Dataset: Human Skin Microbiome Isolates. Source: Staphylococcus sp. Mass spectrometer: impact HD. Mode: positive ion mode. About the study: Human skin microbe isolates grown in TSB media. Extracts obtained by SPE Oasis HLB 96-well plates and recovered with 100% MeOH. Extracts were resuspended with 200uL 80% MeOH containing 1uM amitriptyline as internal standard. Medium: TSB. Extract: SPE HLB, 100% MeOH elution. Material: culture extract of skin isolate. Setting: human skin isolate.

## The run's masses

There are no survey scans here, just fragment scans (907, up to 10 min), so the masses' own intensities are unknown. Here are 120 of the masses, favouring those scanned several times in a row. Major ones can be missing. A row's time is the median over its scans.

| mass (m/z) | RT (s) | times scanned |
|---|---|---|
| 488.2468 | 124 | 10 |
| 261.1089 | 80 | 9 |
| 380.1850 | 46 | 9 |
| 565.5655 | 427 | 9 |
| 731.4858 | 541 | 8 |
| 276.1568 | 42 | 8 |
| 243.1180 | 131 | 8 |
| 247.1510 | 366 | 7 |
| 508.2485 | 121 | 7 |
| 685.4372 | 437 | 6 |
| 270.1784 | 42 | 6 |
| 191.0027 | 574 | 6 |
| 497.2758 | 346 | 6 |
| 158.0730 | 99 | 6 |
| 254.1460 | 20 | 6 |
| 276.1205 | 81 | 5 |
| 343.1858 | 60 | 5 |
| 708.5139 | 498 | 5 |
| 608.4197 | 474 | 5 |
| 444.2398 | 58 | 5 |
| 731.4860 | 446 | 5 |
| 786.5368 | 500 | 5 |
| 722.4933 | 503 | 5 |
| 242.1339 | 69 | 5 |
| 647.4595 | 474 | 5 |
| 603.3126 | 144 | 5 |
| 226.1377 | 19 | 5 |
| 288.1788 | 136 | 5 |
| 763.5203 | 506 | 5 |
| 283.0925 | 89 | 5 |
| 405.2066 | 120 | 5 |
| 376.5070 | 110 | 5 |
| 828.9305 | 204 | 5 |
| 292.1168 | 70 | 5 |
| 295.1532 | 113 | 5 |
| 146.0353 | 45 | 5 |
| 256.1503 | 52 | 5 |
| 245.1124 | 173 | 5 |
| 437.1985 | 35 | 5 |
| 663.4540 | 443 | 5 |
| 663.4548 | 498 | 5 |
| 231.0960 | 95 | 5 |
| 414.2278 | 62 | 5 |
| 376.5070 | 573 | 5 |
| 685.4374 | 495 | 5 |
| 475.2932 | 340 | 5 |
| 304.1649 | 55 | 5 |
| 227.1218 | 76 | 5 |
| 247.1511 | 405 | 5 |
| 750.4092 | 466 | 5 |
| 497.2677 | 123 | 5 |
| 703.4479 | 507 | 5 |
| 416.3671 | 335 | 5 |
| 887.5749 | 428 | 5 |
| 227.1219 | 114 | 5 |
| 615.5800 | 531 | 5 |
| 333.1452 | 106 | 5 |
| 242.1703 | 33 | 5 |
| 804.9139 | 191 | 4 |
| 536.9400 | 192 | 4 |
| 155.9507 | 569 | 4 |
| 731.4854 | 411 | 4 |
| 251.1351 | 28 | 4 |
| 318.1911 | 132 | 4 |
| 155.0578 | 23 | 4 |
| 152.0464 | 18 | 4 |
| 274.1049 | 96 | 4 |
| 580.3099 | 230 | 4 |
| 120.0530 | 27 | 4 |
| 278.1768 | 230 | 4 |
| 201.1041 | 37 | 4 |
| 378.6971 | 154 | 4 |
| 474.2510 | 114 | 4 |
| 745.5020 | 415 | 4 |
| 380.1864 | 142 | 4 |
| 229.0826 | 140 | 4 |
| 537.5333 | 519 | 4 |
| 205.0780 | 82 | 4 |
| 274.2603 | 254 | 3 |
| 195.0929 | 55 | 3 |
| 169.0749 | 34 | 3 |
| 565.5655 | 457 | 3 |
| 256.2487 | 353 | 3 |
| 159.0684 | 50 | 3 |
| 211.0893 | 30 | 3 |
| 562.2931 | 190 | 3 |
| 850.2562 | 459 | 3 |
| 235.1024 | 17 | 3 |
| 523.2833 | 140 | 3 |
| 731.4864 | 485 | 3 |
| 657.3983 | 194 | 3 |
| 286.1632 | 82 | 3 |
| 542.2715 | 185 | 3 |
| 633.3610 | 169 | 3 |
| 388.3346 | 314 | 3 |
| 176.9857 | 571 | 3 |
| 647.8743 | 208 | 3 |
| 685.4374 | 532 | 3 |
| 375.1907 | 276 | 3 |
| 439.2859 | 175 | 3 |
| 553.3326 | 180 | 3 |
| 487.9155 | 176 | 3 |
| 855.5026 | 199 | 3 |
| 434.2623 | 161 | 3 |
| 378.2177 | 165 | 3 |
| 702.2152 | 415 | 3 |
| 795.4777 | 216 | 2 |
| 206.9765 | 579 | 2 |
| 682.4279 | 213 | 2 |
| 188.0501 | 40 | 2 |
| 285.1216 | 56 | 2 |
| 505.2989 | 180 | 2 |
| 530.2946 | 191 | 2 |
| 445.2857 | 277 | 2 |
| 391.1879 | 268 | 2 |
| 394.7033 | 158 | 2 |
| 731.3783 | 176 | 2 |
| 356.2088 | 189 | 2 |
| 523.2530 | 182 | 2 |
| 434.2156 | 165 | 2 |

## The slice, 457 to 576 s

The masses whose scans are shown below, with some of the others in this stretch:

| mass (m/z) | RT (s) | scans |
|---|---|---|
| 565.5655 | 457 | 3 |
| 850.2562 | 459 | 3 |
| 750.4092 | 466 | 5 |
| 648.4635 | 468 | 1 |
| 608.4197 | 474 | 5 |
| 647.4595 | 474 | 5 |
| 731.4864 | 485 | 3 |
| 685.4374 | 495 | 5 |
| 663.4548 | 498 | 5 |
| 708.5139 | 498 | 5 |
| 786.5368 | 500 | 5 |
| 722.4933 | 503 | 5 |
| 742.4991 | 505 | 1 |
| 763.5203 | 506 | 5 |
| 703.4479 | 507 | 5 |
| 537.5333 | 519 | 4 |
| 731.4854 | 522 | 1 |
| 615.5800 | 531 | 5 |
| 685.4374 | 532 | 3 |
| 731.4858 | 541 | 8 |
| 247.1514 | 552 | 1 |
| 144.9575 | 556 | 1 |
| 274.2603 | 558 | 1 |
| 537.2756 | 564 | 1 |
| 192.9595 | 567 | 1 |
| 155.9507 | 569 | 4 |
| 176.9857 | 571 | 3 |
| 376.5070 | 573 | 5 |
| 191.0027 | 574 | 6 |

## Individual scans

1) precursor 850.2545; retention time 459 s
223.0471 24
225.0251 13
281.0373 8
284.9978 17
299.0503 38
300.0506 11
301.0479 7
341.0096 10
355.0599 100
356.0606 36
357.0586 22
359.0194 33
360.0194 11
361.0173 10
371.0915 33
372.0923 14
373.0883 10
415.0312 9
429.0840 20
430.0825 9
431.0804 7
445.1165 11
Ion formula probably C42H44NO18+. This ion alone may not settle the call. Estimated probability 0.77.
Peaks:
- 223.0471: C10H9NO5+•
- 225.0251: C6H9O9+
- 300.0506: C15H10NO6+
- 360.0194: C12H10NO12+
- 371.0915: C23H15O5+
- 429.0840: C24H15NO7+•
- 430.0825: C13H20NO15+
- 445.1165: C25H19NO7+•

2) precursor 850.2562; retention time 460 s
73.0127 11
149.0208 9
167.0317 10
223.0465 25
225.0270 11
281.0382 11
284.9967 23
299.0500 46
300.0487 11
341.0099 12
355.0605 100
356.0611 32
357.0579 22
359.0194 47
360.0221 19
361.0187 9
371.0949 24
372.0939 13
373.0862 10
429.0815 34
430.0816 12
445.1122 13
Ion formula probably C42H44NO18+. This ion alone may not settle the call. Estimated probability 0.78.
Peaks:
- 225.0270: C9H7NO6+•
- 284.9967: C6H7NO12+•
- 361.0187: C16H9O10+
- 429.0815: C21H17O10+
- 430.0816: C13H20NO15+
- 445.1122: C22H21O10+

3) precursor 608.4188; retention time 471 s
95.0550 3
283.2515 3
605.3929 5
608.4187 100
Ion formula probably C31H64NO6P2+. A better scan would help confirm this.

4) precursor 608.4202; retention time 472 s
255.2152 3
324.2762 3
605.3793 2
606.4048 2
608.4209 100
Ion formula probably C31H64NO6P2+. A better scan would help confirm this.

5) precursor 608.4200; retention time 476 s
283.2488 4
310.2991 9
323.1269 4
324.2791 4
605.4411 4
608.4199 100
Ion formula probably C31H64NO6P2+. A better scan would help confirm this.

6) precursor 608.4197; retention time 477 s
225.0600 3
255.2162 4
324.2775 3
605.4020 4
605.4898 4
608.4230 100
Ion formula probably C31H64NO6P2+. A better scan would help confirm this.

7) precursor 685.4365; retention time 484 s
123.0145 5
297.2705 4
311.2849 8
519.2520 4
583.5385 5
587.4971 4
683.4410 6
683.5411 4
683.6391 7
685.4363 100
Ion formula probably C42H63NaO4P+. This ion alone may not settle the call.

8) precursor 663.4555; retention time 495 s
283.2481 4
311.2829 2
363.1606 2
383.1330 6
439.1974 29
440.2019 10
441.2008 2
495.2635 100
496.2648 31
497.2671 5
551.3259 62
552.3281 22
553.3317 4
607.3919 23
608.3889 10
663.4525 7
The ion is C42H64O4P+.

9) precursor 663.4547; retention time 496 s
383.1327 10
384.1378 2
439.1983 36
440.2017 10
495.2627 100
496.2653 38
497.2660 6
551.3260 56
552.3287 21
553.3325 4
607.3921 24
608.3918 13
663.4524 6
The ion is C42H64O4P+. A better scan would help confirm this.

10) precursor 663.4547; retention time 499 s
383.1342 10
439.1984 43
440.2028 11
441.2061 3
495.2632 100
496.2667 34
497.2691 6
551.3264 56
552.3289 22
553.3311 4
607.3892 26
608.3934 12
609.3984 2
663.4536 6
The ion is C42H64O4P+. A better scan would help confirm this.

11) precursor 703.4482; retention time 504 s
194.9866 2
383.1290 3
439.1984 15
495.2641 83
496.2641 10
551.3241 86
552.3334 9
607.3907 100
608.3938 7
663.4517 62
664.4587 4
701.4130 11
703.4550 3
Ion formula probably C42H65NaO5P+. Estimated probability 0.87.
Peaks:
- 495.2641: C28H41NaO4P+

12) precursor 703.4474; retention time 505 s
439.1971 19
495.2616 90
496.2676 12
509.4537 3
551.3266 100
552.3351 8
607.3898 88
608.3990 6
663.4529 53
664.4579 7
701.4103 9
Ion formula probably C42H65NaO5P+. Estimated probability 0.87.

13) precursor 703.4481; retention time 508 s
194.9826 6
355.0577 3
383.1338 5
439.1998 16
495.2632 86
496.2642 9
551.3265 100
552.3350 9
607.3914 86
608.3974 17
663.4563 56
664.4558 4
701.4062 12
Ion formula probably C42H65NaO5P+. Estimated probability 0.87.
Peaks:
- 194.9826: C6H5NaO4P+
- 439.1998: C24H33NaO4P+
- 495.2632: C28H41NaO4P+
- 607.3914: C38H56O4P+ loss of C4H9NaO

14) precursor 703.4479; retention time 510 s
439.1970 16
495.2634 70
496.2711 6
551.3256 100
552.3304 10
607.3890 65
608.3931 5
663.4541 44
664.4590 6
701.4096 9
Ion formula probably C42H65NaO5P+. Estimated probability 0.87.
Peaks:
- 495.2634: C28H41NaO4P+
- 551.3256: C32H49NaO4P+ loss of C10H16O
- 663.4541: C42H64O4P+ loss of HNaO

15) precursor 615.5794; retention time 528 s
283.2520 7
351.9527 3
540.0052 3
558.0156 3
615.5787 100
Ion formula probably C38H76N2NaO2+. A better scan would help confirm this.

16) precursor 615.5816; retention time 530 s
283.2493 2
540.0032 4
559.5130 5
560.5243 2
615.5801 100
Likely inorganic or metal-containing ion. A better scan would help confirm this. Estimated probability 0.78.

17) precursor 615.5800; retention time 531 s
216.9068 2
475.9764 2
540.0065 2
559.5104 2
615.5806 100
Likely inorganic or metal-containing ion. Estimated probability 0.65.

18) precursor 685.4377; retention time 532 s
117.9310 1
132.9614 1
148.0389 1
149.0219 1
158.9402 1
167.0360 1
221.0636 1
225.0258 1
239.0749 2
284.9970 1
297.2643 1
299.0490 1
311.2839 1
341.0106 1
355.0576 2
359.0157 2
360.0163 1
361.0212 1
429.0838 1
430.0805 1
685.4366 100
The ion is C42H63NaO4P+. This ion alone may not settle the call.

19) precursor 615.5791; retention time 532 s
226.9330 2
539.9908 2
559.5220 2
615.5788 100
Ion formula probably C38H76N2NaO2+. A better scan would help confirm this.

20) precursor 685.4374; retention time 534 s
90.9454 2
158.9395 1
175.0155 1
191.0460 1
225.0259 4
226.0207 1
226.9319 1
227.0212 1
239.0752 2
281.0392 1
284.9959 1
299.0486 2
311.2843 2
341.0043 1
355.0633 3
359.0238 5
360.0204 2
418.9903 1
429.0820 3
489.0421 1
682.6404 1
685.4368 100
The ion is C42H63NaO4P+. This ion alone may not settle the call.

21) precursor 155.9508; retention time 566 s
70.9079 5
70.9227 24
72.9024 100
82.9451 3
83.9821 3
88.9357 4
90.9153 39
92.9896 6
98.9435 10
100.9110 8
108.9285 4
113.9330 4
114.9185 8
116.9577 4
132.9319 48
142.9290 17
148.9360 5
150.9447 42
Likely inorganic or metal-containing ion. Estimated probability 0.80.

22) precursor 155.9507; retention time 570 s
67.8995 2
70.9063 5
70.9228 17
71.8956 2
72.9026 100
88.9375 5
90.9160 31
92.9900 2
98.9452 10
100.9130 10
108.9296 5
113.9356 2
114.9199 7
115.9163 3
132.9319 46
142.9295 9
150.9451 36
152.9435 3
Likely inorganic or metal-containing ion. Estimated probability 0.80.

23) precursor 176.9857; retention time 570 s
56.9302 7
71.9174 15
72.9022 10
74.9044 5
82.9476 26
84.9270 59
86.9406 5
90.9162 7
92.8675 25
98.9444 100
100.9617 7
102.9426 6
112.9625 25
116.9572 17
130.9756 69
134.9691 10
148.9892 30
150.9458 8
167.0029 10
Likely inorganic or metal-containing ion. Estimated probability 0.80.

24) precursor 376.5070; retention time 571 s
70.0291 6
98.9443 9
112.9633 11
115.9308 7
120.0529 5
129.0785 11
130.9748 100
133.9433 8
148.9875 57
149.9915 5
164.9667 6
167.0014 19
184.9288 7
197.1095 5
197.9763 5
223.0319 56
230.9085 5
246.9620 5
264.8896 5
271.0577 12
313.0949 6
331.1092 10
Likely inorganic or metal-containing ion. A better scan would help confirm this. Estimated probability 0.78.

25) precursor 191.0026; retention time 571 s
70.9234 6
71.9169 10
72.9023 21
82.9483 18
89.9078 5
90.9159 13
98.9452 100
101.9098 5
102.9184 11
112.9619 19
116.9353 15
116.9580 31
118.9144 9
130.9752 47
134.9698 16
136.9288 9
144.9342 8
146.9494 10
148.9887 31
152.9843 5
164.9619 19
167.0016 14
Likely inorganic or metal-containing ion. Estimated probability 0.80.

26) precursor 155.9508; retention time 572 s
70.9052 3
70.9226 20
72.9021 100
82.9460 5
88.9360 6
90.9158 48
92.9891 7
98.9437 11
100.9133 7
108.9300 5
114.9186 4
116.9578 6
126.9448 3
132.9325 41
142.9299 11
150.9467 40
Likely inorganic or metal-containing ion. Estimated probability 0.80.

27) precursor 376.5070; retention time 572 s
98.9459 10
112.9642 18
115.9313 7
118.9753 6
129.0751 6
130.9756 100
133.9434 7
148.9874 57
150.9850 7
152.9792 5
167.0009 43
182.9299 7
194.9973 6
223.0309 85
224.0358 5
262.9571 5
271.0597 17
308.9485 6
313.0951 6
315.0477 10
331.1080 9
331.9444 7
Likely inorganic or metal-containing ion. A better scan would help confirm this. Estimated probability 0.78.

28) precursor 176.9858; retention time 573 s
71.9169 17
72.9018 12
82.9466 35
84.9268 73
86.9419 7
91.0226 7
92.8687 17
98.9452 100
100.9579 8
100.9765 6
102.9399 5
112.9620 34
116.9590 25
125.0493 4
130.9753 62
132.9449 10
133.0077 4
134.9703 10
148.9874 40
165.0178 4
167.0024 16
Likely inorganic or metal-containing ion. Estimated probability 0.80.

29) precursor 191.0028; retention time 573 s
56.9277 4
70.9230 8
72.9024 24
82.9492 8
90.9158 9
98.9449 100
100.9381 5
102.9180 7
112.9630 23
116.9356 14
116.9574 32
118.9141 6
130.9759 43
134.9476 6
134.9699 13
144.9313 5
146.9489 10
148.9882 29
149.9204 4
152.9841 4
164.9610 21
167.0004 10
Likely inorganic or metal-containing ion. Estimated probability 0.80.

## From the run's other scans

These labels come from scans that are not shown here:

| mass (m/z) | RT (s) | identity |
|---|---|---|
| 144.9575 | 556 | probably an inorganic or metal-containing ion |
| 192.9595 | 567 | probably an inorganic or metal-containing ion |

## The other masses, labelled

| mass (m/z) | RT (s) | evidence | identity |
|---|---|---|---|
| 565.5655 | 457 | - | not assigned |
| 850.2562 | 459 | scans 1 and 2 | tentatively C42H44NO18+ |
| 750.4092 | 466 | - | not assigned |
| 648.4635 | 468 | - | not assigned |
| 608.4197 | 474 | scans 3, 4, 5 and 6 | tentatively C31H64NO6P2+ |
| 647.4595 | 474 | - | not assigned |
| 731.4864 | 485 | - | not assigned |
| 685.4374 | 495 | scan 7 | tentatively C42H63NaO4P+ |
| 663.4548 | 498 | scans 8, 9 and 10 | probably C42H64O4P+ |
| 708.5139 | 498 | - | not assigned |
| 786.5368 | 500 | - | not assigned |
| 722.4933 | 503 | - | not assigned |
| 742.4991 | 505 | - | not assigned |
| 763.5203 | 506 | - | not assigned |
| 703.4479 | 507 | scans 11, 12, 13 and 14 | tentatively C42H65NaO5P+ |
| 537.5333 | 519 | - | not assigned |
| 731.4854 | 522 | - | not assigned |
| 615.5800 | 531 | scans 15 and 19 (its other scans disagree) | tentatively C38H76N2NaO2+ |
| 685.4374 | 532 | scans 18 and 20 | probably C42H63NaO4P+ |
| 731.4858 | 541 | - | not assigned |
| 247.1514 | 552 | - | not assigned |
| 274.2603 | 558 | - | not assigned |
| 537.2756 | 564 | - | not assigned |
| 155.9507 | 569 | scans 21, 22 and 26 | probably an inorganic or metal-containing ion |
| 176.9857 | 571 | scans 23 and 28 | probably an inorganic or metal-containing ion |
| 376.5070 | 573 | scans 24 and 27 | probably an inorganic or metal-containing ion |
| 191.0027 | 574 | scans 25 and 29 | probably an inorganic or metal-containing ion |